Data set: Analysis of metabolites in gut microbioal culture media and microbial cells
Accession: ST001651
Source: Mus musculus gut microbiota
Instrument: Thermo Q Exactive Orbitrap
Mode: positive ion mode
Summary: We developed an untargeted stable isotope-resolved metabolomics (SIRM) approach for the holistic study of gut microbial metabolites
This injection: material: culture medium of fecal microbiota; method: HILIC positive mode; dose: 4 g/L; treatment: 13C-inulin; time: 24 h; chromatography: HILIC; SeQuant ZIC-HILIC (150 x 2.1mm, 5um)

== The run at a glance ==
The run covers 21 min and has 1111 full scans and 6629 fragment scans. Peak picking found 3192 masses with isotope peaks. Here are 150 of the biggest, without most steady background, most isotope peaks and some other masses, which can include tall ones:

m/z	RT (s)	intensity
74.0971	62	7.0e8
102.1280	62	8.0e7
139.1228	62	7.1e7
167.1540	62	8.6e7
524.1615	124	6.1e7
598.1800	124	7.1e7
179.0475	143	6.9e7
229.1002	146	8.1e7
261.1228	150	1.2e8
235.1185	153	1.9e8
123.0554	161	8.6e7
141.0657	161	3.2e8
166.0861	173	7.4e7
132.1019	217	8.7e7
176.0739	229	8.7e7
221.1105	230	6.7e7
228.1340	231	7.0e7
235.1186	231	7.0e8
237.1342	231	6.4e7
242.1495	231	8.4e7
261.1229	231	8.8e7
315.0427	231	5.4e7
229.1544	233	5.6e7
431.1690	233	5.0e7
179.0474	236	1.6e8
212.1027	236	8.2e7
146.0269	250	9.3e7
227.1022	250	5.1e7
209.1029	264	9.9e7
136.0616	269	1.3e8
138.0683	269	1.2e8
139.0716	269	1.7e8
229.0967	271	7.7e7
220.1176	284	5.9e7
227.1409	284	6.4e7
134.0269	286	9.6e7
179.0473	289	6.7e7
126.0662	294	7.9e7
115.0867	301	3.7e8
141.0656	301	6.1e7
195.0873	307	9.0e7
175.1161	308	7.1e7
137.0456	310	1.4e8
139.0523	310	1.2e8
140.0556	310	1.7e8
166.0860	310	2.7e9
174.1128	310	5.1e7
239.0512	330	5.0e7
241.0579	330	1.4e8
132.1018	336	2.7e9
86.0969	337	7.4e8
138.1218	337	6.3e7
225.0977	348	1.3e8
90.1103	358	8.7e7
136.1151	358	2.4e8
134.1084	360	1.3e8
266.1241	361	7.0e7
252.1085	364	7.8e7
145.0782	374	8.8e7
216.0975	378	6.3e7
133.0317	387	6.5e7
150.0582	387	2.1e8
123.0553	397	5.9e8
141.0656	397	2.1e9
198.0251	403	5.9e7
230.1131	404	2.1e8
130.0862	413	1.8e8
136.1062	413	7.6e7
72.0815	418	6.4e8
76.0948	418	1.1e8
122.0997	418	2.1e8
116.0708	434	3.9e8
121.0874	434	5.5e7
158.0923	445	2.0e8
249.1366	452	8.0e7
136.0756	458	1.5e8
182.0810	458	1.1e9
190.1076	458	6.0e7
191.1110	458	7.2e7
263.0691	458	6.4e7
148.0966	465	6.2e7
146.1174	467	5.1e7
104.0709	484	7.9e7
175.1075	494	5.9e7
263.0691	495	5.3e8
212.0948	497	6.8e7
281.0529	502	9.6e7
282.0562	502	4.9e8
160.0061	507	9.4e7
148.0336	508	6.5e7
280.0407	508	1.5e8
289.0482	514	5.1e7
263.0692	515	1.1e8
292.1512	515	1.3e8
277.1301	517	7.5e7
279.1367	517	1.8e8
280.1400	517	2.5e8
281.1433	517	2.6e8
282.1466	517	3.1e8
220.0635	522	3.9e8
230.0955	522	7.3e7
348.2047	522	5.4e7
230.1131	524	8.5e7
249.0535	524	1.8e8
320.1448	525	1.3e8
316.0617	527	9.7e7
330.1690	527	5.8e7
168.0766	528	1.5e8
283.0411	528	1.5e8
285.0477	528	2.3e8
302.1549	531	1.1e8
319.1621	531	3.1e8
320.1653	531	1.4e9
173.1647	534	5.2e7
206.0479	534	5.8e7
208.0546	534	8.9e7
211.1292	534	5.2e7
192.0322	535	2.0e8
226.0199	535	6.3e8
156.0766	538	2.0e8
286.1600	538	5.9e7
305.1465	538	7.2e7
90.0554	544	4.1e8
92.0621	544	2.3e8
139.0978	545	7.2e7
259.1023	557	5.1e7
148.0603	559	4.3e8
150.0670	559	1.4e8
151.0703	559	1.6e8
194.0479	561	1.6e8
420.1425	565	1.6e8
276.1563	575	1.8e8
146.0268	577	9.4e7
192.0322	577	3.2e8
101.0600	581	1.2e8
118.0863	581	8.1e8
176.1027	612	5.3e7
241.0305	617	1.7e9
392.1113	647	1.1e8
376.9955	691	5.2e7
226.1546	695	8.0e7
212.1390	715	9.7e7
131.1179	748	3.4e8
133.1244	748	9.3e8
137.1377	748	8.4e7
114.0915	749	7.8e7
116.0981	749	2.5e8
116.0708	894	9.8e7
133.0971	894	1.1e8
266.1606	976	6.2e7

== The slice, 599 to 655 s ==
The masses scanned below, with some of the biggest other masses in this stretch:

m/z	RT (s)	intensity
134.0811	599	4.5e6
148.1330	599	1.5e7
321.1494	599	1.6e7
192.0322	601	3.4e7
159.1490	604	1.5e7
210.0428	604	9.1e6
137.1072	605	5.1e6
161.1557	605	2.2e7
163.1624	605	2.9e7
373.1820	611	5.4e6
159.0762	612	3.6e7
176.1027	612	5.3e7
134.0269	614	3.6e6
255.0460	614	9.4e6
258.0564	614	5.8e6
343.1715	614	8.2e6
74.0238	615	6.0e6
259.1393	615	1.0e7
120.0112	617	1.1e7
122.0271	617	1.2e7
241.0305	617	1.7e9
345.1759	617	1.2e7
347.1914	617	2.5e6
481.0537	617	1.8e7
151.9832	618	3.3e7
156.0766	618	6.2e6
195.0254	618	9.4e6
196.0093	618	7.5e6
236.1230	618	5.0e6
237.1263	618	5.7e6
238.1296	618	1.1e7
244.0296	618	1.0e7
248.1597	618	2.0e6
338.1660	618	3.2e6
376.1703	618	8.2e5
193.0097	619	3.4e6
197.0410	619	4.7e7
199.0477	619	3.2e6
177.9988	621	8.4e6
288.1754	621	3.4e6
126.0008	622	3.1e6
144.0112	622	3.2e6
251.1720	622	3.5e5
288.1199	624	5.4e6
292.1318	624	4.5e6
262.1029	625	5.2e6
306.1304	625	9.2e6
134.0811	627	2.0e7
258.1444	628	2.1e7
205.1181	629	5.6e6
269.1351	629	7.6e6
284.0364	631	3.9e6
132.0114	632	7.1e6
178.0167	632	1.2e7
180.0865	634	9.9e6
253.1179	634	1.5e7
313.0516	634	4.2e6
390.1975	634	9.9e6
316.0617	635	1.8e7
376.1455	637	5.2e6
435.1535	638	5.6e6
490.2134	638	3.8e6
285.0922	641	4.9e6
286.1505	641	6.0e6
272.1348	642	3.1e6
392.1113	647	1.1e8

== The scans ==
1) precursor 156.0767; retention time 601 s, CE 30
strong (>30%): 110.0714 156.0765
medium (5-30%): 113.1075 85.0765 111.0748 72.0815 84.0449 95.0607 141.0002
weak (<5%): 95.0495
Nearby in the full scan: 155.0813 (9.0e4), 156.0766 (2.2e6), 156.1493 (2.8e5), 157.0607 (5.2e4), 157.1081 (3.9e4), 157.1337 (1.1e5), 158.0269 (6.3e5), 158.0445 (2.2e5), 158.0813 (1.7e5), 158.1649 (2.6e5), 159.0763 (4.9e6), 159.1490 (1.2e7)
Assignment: The ion is C6H10N3O2+. Likely class: Carboxylic acids and derivatives.
Peak assignments:
156.0765 precursor
110.0714 C5H8N3+ (CH2O2 lost)
95.0607 C5H7N2+ (CH3NO2 lost)
85.0765 C4H9N2+ (C2HNO2 lost)
84.0449 C4H6NO+ (C2H4N2O lost)
72.0815 C4H10N+ (C2N2O2 lost)

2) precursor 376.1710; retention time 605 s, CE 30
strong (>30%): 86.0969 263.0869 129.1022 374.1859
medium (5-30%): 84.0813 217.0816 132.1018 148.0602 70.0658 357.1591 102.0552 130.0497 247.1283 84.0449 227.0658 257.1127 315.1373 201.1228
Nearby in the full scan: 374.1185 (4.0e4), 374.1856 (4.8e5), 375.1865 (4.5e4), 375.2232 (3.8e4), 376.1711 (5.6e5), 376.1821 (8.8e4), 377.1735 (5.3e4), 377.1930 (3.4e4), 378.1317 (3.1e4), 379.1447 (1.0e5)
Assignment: Ion C15H26N3O8+, likely [M+H]+ of C15H25N3O8; structure open.
Peak assignments:
263.0869 C9H15N2O7+ (C6H11NO lost)
257.1127 C11H17N2O5+ (C4H9NO3 lost)
247.1283 C10H19N2O5+ (C5H7NO3 lost)
227.0658 C9H11N2O5+ (C6H15NO3 lost)
217.0816 C8H13N2O5+ (C7H13NO3 lost)
201.1228 C9H17N2O3+ (C6H9NO5 lost)
148.0602 C5H10NO4+
132.1018 C6H14NO2+
130.0497 C5H8NO3+
129.1022 C6H13N2O+
102.0552 C4H8NO2+
86.0969 C5H12N+
84.0813 C5H10N+
84.0449 C4H6NO+
70.0658 C4H8N+

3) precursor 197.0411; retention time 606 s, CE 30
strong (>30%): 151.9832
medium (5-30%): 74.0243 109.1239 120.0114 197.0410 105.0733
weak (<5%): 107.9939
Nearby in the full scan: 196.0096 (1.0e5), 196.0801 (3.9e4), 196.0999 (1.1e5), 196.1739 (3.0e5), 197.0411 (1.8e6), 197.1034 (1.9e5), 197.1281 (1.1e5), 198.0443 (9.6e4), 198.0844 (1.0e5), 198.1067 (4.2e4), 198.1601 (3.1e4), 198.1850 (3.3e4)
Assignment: Ion C5H13N2O2S2+, likely [M+H]+ of C5H12N2O2S2; structure open. Likely class: Carboxylic acids and derivatives.
Peak assignments:
197.0410 precursor
151.9832 C3H6NO2S2+ (C2H7N lost)
120.0114 C3H6NO2S+ (C2H7NS lost)
105.0733 C5H13S+ (N2O2S lost)
74.0243 C2H4NO2+ (C3H9NS2 lost)
Chance of each structure for C5H12N2O2S2 [M+H]+:
2-amino-3-(2-aminoethyldisulfanyl)propanoic acid, NCCSSCC(N)C(=O)O: 49%
none of these: 51%

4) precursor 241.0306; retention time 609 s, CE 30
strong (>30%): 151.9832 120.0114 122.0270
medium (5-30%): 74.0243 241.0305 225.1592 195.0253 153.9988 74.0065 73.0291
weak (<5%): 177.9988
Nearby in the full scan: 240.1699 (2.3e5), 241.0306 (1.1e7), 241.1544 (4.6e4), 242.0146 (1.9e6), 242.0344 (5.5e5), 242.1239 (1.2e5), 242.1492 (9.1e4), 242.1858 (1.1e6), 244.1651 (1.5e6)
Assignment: Putatively Cystine (C6H12N2O4S2, [M+H]+): NC(CSSCC(N)C(=O)O)C(=O)O. Belongs to Organic acids and derivatives / Carboxylic acids and derivatives.
Peak assignments:
241.0305 precursor
195.0253 C5H11N2O2S2+ (CH2O2 lost)
177.9988 C5H8NO2S2+ (CH5NO2 lost)
153.9988 C3H8NO2S2+ (C3H5NO2 lost)
151.9832 C3H6NO2S2+ (C3H7NO2 lost)
122.0270 C3H8NO2S+ (C3H5NO2S lost)
120.0114 C3H6NO2S+ (C3H7NO2S lost)
74.0243 C2H4NO2+ (C4H9NO2S2 lost)
74.0065 C2H4NS+ (C4H9NO4S lost)

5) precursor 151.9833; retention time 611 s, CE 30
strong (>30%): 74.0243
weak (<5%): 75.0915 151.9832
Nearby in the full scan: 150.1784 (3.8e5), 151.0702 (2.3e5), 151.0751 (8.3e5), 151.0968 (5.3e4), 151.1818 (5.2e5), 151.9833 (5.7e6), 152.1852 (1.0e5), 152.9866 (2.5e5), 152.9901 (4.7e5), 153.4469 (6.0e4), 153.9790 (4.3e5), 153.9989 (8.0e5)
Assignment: Elutes with scan 4, which has this ion among its fragments, so it may be a piece formed before the scan. Going by this scan only: The ion is C3H6NO2S2+. Possibly formed in the source.
Peak assignments:
151.9832 precursor
74.0243 C2H4NO2+ (CH2S2 lost)

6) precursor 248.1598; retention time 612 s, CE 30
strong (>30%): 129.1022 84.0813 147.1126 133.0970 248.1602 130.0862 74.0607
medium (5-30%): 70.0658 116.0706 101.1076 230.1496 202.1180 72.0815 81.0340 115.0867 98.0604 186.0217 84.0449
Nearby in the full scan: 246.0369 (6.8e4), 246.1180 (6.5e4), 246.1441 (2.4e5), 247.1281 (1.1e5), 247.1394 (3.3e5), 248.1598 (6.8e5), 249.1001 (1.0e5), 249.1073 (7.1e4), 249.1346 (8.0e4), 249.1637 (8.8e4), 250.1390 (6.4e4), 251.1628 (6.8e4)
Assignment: The ion is C10H22N3O4+. Likely class: Carboxylic acids and derivatives.
Peak assignments:
230.1496 C10H20N3O3+ (H2O lost)
202.1180 C8H16N3O3+ (C2H6O lost)
147.1126 C6H15N2O2+ (C4H7NO2 lost)
133.0970 C5H13N2O2+ (C5H9NO2 lost)
130.0862 C6H12NO2+ (C4H10N2O2 lost)
129.1022 C6H13N2O+ (C4H9NO3 lost)
116.0706 C5H10NO2+ (C5H12N2O2 lost)
115.0867 C5H11N2O+ (C5H11NO3 lost)
101.1076 C5H13N2+ (C5H9NO4 lost)
98.0604 C5H8NO+ (C5H14N2O3 lost)
84.0813 C5H10N+ (C5H12N2O4 lost)
84.0449 C4H6NO+ (C6H16N2O3 lost)
81.0340 C5H5O+
74.0607 C3H8NO+ (C7H14N2O3 lost)
72.0815 C4H10N+ (C6H12N2O4 lost)
70.0658 C4H8N+ (C6H14N2O4 lost)

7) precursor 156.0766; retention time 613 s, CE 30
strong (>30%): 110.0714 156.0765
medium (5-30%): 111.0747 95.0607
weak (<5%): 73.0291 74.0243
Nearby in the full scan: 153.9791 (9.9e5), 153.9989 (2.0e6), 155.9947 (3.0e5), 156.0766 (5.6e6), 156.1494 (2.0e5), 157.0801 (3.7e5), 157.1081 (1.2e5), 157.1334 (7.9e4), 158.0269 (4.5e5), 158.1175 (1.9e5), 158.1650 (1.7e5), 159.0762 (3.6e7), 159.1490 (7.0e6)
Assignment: The ion is C6H10N3O2+. Likely class: Carboxylic acids and derivatives.
Peak assignments:
156.0765 precursor
110.0714 C5H8N3+ (CH2O2 lost)
95.0607 C5H7N2+ (CH3NO2 lost)
73.0291 C3H5O2+ (C3H5N3 lost)

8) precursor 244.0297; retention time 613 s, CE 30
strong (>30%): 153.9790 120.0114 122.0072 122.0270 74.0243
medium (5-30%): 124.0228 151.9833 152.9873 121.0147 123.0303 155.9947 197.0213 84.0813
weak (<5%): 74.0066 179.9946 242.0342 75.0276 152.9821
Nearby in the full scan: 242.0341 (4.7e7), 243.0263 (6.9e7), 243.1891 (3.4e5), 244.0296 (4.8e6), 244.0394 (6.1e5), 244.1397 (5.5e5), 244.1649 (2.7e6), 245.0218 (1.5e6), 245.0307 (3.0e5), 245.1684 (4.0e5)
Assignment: Low-mass fragments fit 74.0243 C2H4NO2+. Formula: undetermined. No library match.

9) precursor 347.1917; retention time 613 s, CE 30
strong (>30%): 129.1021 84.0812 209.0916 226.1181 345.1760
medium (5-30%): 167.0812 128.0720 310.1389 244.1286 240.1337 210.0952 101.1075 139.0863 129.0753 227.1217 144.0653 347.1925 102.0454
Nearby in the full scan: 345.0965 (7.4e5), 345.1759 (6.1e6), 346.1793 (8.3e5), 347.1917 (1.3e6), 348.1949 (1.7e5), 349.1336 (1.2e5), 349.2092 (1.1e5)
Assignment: Ion C14H27N4O6+, likely [M+H]+ of C14H26N4O6; structure open.
Peak assignments:
347.1925 precursor
244.1286 C10H18N3O4+ (C4H9NO2 lost)
240.1337 C11H18N3O3+ (C3H9NO3 lost)
226.1181 C10H16N3O3+ (C4H11NO3 lost)
167.0812 C8H11N2O2+ (C6H16N2O4 lost)
144.0653 C6H10NO3+
139.0863 C7H11N2O+
129.1021 C6H13N2O+
101.1075 C5H13N2+
84.0812 C5H10N+

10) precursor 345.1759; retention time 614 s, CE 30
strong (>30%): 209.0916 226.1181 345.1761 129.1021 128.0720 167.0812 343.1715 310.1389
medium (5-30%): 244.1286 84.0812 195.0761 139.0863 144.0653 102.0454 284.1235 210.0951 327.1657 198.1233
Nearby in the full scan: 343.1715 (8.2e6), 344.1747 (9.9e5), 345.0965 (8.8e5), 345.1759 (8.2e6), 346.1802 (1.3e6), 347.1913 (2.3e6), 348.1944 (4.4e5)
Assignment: The ion is C14H25N4O6+.
Peak assignments:
327.1657 C14H23N4O5+ (H2O lost)
310.1389 C14H20N3O5+ (H2O + NH3 lost)
284.1235 C12H18N3O5+ (C2H7NO lost)
244.1286 C10H18N3O4+ (C4H7NO2 lost)
226.1181 C10H16N3O3+ (C4H9NO3 lost)
209.0916 C10H13N2O3+ (C4H12N2O3 lost)
198.1233 C9H16N3O2+ (C5H9NO4 lost)
195.0761 C9H11N2O3+ (C5H14N2O3 lost)
167.0812 C8H11N2O2+ (C6H14N2O4 lost)
144.0653 C6H10NO3+
139.0863 C7H11N2O+
129.1021 C6H13N2O+
84.0812 C5H10N+

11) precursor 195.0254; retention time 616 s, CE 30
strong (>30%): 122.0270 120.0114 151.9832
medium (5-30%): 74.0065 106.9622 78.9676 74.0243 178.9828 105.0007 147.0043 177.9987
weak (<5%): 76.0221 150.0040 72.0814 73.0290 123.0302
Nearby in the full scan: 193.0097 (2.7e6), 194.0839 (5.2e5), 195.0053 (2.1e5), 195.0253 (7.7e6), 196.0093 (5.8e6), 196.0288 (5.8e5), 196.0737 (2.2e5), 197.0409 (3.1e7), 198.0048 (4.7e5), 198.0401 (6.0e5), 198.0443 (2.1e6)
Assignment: Ion C5H11N2O2S2+, likely [M+H]+ of C5H10N2O2S2; structure open. Likely class: Carboxylic acids and derivatives.
Peak assignments:
177.9987 C5H8NO2S2+ (NH3 lost)
151.9832 C3H6NO2S2+ (C2H5N lost)
147.0043 C4H7N2S2+ (CH4O2 lost)
122.0270 C3H8NO2S+ (C2H3NS lost)
120.0114 C3H6NO2S+ (C2H5NS lost)
106.9622 C2H3OS2+ (C3H8N2O lost)
105.0007 C3H5O2S+ (C2H6N2S lost)
78.9676 CH3S2+ (C4H8N2O2 lost)
76.0221 C2H6NS+ (C3H5NO2S lost)
74.0243 C2H4NO2+ (C3H7NS2 lost)
74.0065 C2H4NS+ (C3H7NO2S lost)
Chance of each structure:
N=CCSSCC(N)C(=O)O as [M+H]+ (in silico): 11%
NC(O)CSSCC(N)C(=O)O as [M+H-H2O]+: 3%
none of these: 86%

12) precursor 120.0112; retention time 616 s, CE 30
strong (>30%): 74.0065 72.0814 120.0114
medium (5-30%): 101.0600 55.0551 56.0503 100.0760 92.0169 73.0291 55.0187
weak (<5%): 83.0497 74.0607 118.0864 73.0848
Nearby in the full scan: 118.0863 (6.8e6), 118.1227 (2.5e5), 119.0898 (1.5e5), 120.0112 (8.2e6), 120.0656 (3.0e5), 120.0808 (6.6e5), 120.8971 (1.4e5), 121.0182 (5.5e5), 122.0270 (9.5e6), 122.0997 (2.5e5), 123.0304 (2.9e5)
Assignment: Comes out with scan 4, whose fragments include this mass, so it may be a piece formed before the scan. Without that clue: The ion is C3H6NO2S+. Possibly formed in the source.
Peak assignments:
120.0114 precursor
92.0169 C2H6NOS+ (CO lost)
74.0065 C2H4NS+ (CH2O2 lost)
73.0291 C3H5O2+ (HNS lost)
56.0503 C3H6N+ (O2S lost)
55.0187 C3H3O+ (H3NOS lost)

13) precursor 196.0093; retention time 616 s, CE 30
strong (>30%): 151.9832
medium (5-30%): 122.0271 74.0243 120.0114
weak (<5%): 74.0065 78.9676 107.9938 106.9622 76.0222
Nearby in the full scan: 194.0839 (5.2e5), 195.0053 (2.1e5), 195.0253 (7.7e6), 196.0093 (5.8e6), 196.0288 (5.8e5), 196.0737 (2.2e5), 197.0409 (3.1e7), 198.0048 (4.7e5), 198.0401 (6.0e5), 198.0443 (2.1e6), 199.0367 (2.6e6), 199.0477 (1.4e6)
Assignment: Ion C5H10NO3S2+, likely [M+H]+ of C5H9NO3S2; structure open. Likely class: Carboxylic acids and derivatives.
Peak assignments:
151.9832 C3H6NO2S2+ (C2H4O lost)
122.0271 C3H8NO2S+ (C2H2OS lost)
120.0114 C3H6NO2S+ (C2H4OS lost)
78.9676 CH3S2+ (C4H7NO3 lost)
74.0243 C2H4NO2+ (C3H6OS2 lost)
74.0065 C2H4NS+ (C3H6O3S lost)
Chance of each structure for C5H9NO3S2 [M+H]+:
NC(CSSCC=O)C(=O)O (in silico): 10%
none of these: 90%

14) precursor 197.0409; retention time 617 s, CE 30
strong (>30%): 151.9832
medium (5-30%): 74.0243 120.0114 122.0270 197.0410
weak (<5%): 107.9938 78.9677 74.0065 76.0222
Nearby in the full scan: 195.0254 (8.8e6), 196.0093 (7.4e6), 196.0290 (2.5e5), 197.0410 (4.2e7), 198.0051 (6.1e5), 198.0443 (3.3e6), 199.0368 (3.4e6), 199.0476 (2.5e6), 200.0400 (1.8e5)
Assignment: Ion C5H13N2O2S2+, likely [M+H]+ of C5H12N2O2S2; structure open. Likely class: Carboxylic acids and derivatives.
Peak assignments:
197.0410 precursor
151.9832 C3H6NO2S2+ (C2H7N lost)
122.0270 C3H8NO2S+ (C2H5NS lost)
120.0114 C3H6NO2S+ (C2H7NS lost)
74.0243 C2H4NO2+ (C3H9NS2 lost)
Chance of each structure for C5H12N2O2S2 [M+H]+:
2-amino-3-(2-aminoethyldisulfanyl)propanoic acid, NCCSSCC(N)C(=O)O: 49%
none of these: 51%

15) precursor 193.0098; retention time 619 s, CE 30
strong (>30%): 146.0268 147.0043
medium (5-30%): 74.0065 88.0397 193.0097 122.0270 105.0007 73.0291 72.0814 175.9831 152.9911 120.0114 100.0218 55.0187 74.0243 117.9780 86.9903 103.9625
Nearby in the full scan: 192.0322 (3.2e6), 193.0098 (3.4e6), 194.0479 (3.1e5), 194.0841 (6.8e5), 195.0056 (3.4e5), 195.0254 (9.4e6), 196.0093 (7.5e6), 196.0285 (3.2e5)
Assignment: Ion C5H9N2O2S2+, likely [M+H]+ of C5H8N2O2S2; structure open. Likely class: Carboxylic acids and derivatives.
Peak assignments:
193.0097 precursor
175.9831 C5H6NO2S2+ (NH3 lost)
147.0043 C4H7N2S2+ (CH2O2 lost)
146.0268 C5H8NO2S+ (HNS lost)
122.0270 C3H8NO2S+ (C2HNS lost)
120.0114 C3H6NO2S+ (C2H3NS lost)
117.9780 C3H4NS2+ (C2H5NO2 lost)
105.0007 C3H5O2S+ (C2H4N2S lost)
103.9625 C2H2NS2+ (C3H7NO2 lost)
100.0218 C4H6NS+ (CH3NO2S lost)
88.0397 C3H6NO2+ (C2H3NS2 lost)
86.9903 C3H3OS+ (C2H6N2OS lost)
74.0243 C2H4NO2+ (C3H5NS2 lost)
74.0065 C2H4NS+ (C3H5NO2S lost)
73.0291 C3H5O2+ (C2H4N2S2 lost)
55.0187 C3H3O+ (C2H6N2OS2 lost)

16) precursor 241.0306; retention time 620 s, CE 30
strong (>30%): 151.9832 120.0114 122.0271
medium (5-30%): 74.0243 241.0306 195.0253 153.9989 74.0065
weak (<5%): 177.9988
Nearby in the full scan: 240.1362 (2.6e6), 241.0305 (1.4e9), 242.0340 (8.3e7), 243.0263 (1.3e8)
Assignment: [M+H]+, C6H12N2O4S2, NC(CSSCC(N)C(=O)O)C(=O)O, Cystine [level 2]. Class: Organic acids and derivatives > Carboxylic acids and derivatives.
Peak assignments:
241.0306 precursor
195.0253 C5H11N2O2S2+ (CH2O2 lost)
177.9988 C5H8NO2S2+ (CH5NO2 lost)
153.9989 C3H8NO2S2+ (C3H5NO2 lost)
151.9832 C3H6NO2S2+ (C3H7NO2 lost)
122.0271 C3H8NO2S+ (C3H5NO2S lost)
120.0114 C3H6NO2S+ (C3H7NO2S lost)
74.0243 C2H4NO2+ (C4H9NO2S2 lost)
74.0065 C2H4NS+ (C4H9NO4S lost)

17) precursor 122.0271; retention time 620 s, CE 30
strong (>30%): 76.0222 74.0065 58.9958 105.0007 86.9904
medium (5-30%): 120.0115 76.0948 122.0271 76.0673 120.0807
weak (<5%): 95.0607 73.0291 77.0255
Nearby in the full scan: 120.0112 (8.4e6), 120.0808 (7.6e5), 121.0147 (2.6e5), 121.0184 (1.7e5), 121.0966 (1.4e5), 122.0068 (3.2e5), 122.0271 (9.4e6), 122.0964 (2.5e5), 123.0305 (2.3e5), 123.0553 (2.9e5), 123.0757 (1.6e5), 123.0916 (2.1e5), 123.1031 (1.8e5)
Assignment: Elutes with scan 4, whose fragments include this mass, so it may be a piece formed before the scan. Without that clue: The ion is C3H8NO2S+. Likely class: Carboxylic acids and derivatives. Possibly formed in the source.
Peak assignments:
122.0271 precursor
105.0007 C3H5O2S+ (NH3 lost)
86.9904 C3H3OS+ (H2O + NH3 lost)
76.0222 C2H6NS+ (CH2O2 lost)
74.0065 C2H4NS+ (CH4O2 lost)
58.9958 C2H3S+ (CH5NO2 lost)

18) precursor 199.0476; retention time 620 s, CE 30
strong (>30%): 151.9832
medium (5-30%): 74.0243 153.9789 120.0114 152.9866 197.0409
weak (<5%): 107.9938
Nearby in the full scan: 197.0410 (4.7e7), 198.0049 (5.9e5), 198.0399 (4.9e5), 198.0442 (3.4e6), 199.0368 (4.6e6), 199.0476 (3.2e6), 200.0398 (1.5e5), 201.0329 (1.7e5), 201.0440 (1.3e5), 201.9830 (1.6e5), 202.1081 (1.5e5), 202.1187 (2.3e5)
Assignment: Ion C5H13N2O2S2+, likely [M+H]+ of C5H12N2O2S2; structure open. Likely class: Carboxylic acids and derivatives. The selected precursor is its M+2 isotope peak. The spectrum may be mixed.

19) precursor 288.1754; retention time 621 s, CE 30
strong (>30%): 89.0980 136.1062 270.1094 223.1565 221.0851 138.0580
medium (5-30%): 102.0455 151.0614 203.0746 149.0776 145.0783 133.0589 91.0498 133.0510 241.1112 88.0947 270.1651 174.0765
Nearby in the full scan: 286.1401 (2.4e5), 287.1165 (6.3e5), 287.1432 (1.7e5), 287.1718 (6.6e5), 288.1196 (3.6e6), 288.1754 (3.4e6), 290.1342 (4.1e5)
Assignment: Formula: undetermined. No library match. The spectrum may be mixed.

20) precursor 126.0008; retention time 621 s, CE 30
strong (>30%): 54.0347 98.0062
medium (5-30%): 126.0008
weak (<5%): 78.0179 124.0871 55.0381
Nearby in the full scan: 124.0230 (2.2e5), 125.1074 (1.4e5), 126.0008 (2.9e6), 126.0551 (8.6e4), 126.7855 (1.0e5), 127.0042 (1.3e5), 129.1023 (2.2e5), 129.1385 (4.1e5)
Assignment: Ion formula probably C5H4NOS+. Another ion of the same compound would help confirm this.
Peak assignments:
126.0008 precursor
98.0062 C4H4NS+ (CO lost)
54.0347 C3H4N+ (C2OS lost)

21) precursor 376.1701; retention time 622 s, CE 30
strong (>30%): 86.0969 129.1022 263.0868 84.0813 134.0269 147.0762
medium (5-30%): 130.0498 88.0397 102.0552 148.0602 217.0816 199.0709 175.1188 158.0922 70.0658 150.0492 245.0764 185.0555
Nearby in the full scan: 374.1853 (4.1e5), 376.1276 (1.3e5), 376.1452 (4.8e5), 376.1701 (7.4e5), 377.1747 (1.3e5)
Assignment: Low-mass fragments fit 158.0922 C6H12N3O2+, 147.0762 C5H11N2O3+, 130.0498 C5H8NO3+, 129.1022 C6H13N2O+, 102.0552 C4H8NO2+, 88.0397 C3H6NO2+, 86.0969 C5H12N+, 84.0813 C5H10N+, 70.0658 C4H8N+. Formula: undetermined. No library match.

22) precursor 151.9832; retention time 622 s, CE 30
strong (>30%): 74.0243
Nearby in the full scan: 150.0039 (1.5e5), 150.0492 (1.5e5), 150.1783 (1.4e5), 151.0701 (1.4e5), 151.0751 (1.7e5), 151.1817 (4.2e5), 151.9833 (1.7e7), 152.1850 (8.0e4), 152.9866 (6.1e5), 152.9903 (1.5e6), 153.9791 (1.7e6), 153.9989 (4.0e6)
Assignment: This mass peaks at the same time as that of scan 4, whose fragments include this mass, so it may be a piece broken off in the ion source. Without that clue: The ion is C3H6NO2S2+. Possibly formed in the source.
Peak assignments:
74.0243 C2H4NO2+ (CH2S2 lost)

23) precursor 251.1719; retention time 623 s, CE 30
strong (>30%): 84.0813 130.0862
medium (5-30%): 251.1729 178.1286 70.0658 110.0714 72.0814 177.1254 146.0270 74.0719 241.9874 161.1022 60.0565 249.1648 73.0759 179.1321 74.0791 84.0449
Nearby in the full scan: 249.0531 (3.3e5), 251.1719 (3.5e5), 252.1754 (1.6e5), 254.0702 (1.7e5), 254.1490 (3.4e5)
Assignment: Low-mass fragments fit 130.0862 C6H12NO2+, 84.0813 C5H10N+, 84.0449 C4H6NO+, 74.0719 C2H8N3+, 73.0759 C3H9N2+, 72.0814 C4H10N+, 70.0658 C4H8N+. Formula: undetermined. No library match.

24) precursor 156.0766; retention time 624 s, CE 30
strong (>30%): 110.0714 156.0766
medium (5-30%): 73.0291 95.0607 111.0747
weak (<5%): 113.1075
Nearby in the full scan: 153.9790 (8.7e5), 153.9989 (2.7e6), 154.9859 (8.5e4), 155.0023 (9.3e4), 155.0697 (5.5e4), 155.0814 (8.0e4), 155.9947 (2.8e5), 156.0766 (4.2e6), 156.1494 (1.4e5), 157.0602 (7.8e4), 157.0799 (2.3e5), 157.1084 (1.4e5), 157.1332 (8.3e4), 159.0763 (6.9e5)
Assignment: C6H9N3O2, seen as [M+H]+; assigned to histidine, NC(Cc1c[nH]cn1)C(=O)O. Likely class: Carboxylic acids and derivatives.
Peak assignments:
156.0766 precursor
110.0714 C5H8N3+ histidine immonium
95.0607 C5H7N2+ (CH3NO2 lost)
73.0291 C3H5O2+ (C3H5N3 lost)
Chance of each structure for C6H9N3O2 [M+H]+:
histidine, NC(Cc1c[nH]cn1)C(=O)O: 91%
none of these: 9%

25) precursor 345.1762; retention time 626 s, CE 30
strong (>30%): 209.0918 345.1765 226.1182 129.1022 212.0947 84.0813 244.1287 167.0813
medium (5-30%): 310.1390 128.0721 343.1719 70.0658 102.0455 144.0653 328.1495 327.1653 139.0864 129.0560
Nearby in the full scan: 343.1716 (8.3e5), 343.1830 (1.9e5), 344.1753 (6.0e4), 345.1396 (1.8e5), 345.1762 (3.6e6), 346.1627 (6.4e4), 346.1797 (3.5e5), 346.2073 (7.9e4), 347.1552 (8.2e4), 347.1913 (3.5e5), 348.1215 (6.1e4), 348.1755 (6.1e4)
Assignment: The ion is C14H25N4O6+.
Peak assignments:
328.1495 C14H22N3O6+ (NH3 lost)
327.1653 C14H23N4O5+ (H2O lost)
310.1390 C14H20N3O5+ (H2O + NH3 lost)
244.1287 C10H18N3O4+ (C4H7NO2 lost)
226.1182 C10H16N3O3+ (C4H9NO3 lost)
212.0947 C13H12N2O+•
209.0918 C10H13N2O3+ (C4H12N2O3 lost)
167.0813 C8H11N2O2+ (C6H14N2O4 lost)
144.0653 C6H10NO3+
139.0864 C7H11N2O+
129.1022 C6H13N2O+
84.0813 C5H10N+
70.0658 C4H8N+

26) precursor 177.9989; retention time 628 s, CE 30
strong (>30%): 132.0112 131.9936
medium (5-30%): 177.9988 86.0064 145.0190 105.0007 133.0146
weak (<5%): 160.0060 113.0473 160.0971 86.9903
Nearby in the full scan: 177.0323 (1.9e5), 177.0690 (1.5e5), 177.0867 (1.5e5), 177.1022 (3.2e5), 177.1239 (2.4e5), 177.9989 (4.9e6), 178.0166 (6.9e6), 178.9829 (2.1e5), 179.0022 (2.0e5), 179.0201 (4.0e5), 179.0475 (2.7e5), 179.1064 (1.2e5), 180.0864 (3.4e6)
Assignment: This mass peaks at the same time as that of scan 11, and the two masses fit one molecule, C5H10N2O2S2, as [M+H]+ there and [M+H-NH3]+ here. The ion is then C5H8NO2S2+.
Peak assignments:
177.9988 precursor
132.0112 C4H6NO2S+ (CH2S lost)
131.9936 C4H6NS2+ (CH2O2 lost)
105.0007 C3H5O2S+ (C2H3NS lost)
86.0064 C3H4NS+ (C2H4O2S lost)
Chance of each structure for C5H7NO2S2 [M+H]+:
CSC1=NC(C(=O)O)CS1 (in silico): 10%
none of these: 90%

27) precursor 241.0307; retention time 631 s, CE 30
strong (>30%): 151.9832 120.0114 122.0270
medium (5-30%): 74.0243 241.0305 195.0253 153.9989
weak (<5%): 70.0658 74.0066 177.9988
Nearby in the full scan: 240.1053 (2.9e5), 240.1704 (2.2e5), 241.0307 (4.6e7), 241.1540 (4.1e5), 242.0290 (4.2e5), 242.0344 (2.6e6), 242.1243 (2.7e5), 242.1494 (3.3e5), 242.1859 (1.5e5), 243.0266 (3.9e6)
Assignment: Putatively Cystine (C6H12N2O4S2, [M+H]+): NC(CSSCC(N)C(=O)O)C(=O)O. Class: Carboxylic acids and derivatives.
Peak assignments:
241.0305 precursor
195.0253 C5H11N2O2S2+ (CH2O2 lost)
177.9988 C5H8NO2S2+ (CH5NO2 lost)
153.9989 C3H8NO2S2+ (C3H5NO2 lost)
151.9832 C3H6NO2S2+ (C3H7NO2 lost)
122.0270 C3H8NO2S+ (C3H5NO2S lost)
120.0114 C3H6NO2S+ (C3H7NO2S lost)
74.0243 C2H4NO2+ (C4H9NO2S2 lost)
74.0066 C2H4NS+ (C4H9NO4S lost)

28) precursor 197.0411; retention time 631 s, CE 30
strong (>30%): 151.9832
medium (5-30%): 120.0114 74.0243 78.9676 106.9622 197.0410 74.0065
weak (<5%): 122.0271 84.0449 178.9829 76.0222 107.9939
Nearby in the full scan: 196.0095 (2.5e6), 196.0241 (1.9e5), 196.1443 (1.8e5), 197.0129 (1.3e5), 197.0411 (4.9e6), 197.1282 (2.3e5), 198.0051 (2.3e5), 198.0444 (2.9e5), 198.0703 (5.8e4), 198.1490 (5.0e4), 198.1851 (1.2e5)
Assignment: Ion C5H13N2O2S2+, likely [M+H]+ of C5H12N2O2S2; structure open. Likely class: Carboxylic acids and derivatives.
Peak assignments:
197.0410 precursor
151.9832 C3H6NO2S2+ (C2H7N lost)
122.0271 C3H8NO2S+ (C2H5NS lost)
120.0114 C3H6NO2S+ (C2H7NS lost)
106.9622 C2H3OS2+ (C3H10N2O lost)
84.0449 C4H6NO+
78.9676 CH3S2+ (C4H10N2O2 lost)
74.0243 C2H4NO2+ (C3H9NS2 lost)
74.0065 C2H4NS+ (C3H9NO2S lost)
Chance of each structure for C5H12N2O2S2 [M+H]+:
2-amino-3-(2-aminoethyldisulfanyl)propanoic acid, NCCSSCC(N)C(=O)O: 49%
none of these: 51%

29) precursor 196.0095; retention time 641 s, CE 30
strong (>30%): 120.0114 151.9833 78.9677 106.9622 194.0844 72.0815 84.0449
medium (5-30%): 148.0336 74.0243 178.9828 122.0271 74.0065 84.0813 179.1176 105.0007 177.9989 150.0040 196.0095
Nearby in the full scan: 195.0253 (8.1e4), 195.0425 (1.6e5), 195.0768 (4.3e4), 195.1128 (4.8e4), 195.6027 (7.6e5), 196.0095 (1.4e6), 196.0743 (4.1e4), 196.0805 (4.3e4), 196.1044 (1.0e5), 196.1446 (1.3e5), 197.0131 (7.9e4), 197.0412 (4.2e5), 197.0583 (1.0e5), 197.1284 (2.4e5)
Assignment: Ion C5H10NO3S2+, likely [M+H]+ of C5H9NO3S2; structure open. Likely class: Carboxylic acids and derivatives.
Peak assignments:
196.0095 precursor
178.9828 C5H7O3S2+ (NH3 lost)
177.9989 C5H8NO2S2+ (H2O lost)
151.9833 C3H6NO2S2+ (C2H4O lost)
150.0040 C4H8NOS2+ (CH2O2 lost)
122.0271 C3H8NO2S+ (C2H2OS lost)
120.0114 C3H6NO2S+ (C2H4OS lost)
106.9622 C2H3OS2+ (C3H7NO2 lost)
105.0007 C3H5O2S+ (C2H5NOS lost)
84.0813 C5H10N+ (O3S2 lost)
84.0449 C4H6NO+ (CH4O2S2 lost)
78.9677 CH3S2+ (C4H7NO3 lost)
74.0243 C2H4NO2+ (C3H6OS2 lost)
74.0065 C2H4NS+ (C3H6O3S lost)
72.0815 C4H10N+ (CO3S2 lost)
Chance of each structure for C5H9NO3S2 [M+H]+:
NC(CSSCC=O)C(=O)O (in silico): 10%
none of these: 90%

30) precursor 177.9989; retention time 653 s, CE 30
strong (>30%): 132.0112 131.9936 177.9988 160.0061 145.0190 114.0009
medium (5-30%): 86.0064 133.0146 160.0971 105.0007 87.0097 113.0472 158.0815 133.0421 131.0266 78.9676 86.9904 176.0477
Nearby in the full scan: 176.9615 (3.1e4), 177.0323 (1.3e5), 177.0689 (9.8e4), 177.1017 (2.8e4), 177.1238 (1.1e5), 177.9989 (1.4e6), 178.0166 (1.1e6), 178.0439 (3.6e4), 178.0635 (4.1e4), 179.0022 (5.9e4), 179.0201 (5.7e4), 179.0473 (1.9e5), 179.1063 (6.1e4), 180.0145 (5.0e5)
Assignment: This mass peaks at the same time as that of scan 11, and the two masses fit one molecule, C5H10N2O2S2, as [M+H]+ there and [M+H-NH3]+ here. So this ion is probably C5H8NO2S2+.
Peak assignments:
177.9988 precursor
132.0112 C4H6NO2S+ (CH2S lost)
131.9936 C4H6NS2+ (CH2O2 lost)
114.0009 C4H4NOS+ (CH4OS lost)
105.0007 C3H5O2S+ (C2H3NS lost)
86.9904 C3H3OS+ (C2H5NOS lost)
86.0064 C3H4NS+ (C2H4O2S lost)
78.9676 CH3S2+ (C4H5NO2 lost)

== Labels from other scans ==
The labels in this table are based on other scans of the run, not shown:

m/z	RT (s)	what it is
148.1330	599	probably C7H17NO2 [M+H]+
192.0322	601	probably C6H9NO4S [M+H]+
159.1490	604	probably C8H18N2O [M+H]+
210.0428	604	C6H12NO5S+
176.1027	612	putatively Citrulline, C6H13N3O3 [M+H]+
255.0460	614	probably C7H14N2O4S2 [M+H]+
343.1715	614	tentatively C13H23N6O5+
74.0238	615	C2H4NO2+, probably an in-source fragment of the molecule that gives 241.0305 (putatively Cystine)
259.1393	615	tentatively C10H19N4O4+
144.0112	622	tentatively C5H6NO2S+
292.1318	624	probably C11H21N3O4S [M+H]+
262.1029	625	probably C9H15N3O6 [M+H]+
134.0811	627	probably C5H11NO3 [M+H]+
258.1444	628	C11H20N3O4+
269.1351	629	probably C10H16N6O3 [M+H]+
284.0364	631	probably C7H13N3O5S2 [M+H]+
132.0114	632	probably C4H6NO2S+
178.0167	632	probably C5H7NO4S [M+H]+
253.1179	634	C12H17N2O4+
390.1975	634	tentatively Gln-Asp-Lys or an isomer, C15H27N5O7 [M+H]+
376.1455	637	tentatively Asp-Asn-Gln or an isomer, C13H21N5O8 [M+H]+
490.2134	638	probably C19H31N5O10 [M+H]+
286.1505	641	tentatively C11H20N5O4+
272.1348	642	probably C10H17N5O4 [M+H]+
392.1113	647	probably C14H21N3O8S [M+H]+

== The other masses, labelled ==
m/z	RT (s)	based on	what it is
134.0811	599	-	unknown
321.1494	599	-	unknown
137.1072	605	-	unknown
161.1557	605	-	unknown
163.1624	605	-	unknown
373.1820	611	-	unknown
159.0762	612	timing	probably [M+H-NH3]+ of the molecule that gives 176.1027 (putatively Citrulline)
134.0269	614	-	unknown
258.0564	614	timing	probably [M+NH4]+ of the molecule that gives 241.0305 (putatively Cystine)
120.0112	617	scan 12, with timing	C3H6NO2S+, probably an in-source fragment of the molecule that gives 241.0305 (putatively Cystine)
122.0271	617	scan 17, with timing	C3H8NO2S+, probably an in-source fragment of the molecule that gives 241.0305 (putatively Cystine)
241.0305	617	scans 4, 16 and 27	putatively Cystine, C6H12N2O4S2 [M+H]+
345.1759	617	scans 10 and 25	C14H25N4O6+
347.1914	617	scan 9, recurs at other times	probably C14H26N4O6 [M+H]+ (perhaps background, or a peak's tail)
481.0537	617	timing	probably [2M+H]+ of the molecule that gives 241.0305 (putatively Cystine)
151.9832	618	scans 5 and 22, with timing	C3H6NO2S2+, probably an in-source fragment of the molecule that gives 241.0305 (putatively Cystine)
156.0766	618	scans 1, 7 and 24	histidine, C6H9N3O2 [M+H]+
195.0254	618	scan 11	probably C5H10N2O2S2 [M+H]+
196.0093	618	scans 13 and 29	probably C5H9NO3S2 [M+H]+
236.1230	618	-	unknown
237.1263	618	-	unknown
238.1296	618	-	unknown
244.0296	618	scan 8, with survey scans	probably an isotope peak of 241.0305
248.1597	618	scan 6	C10H22N3O4+
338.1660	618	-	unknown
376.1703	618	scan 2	probably C15H25N3O8 [M+H]+
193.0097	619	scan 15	probably C5H8N2O2S2 [M+H]+
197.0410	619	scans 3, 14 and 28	probably C5H12N2O2S2 [M+H]+
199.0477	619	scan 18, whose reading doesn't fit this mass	unknown
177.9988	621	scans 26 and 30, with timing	probably [M+H-NH3]+ of the molecule that gives 195.0254 (C5H10N2O2S2)
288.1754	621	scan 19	unknown
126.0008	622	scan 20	tentatively C5H4NOS+
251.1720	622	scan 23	unknown
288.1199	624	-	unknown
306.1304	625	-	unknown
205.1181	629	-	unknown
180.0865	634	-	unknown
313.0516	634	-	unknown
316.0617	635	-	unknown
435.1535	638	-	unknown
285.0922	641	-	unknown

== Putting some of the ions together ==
- At 612 s, 2 masses probably come from one molecule, putatively Citrulline (C6H13N3O3): 176.1027 [M+H]+ and 159.0762 [M+H-NH3]+.
- At 617 s, 7 masses probably come from one molecule, putatively Cystine (C6H12N2O4S2): 241.0305 [M+H]+, 258.0564 [M+NH4]+, 481.0537 [2M+H]+, 74.0238 fragment, 120.0112 fragment, 122.0271 fragment and 151.9832 fragment.
- At 618 s, 2 masses probably come from one molecule, C5H10N2O2S2: 195.0254 [M+H]+ and 177.9988 [M+H-NH3]+.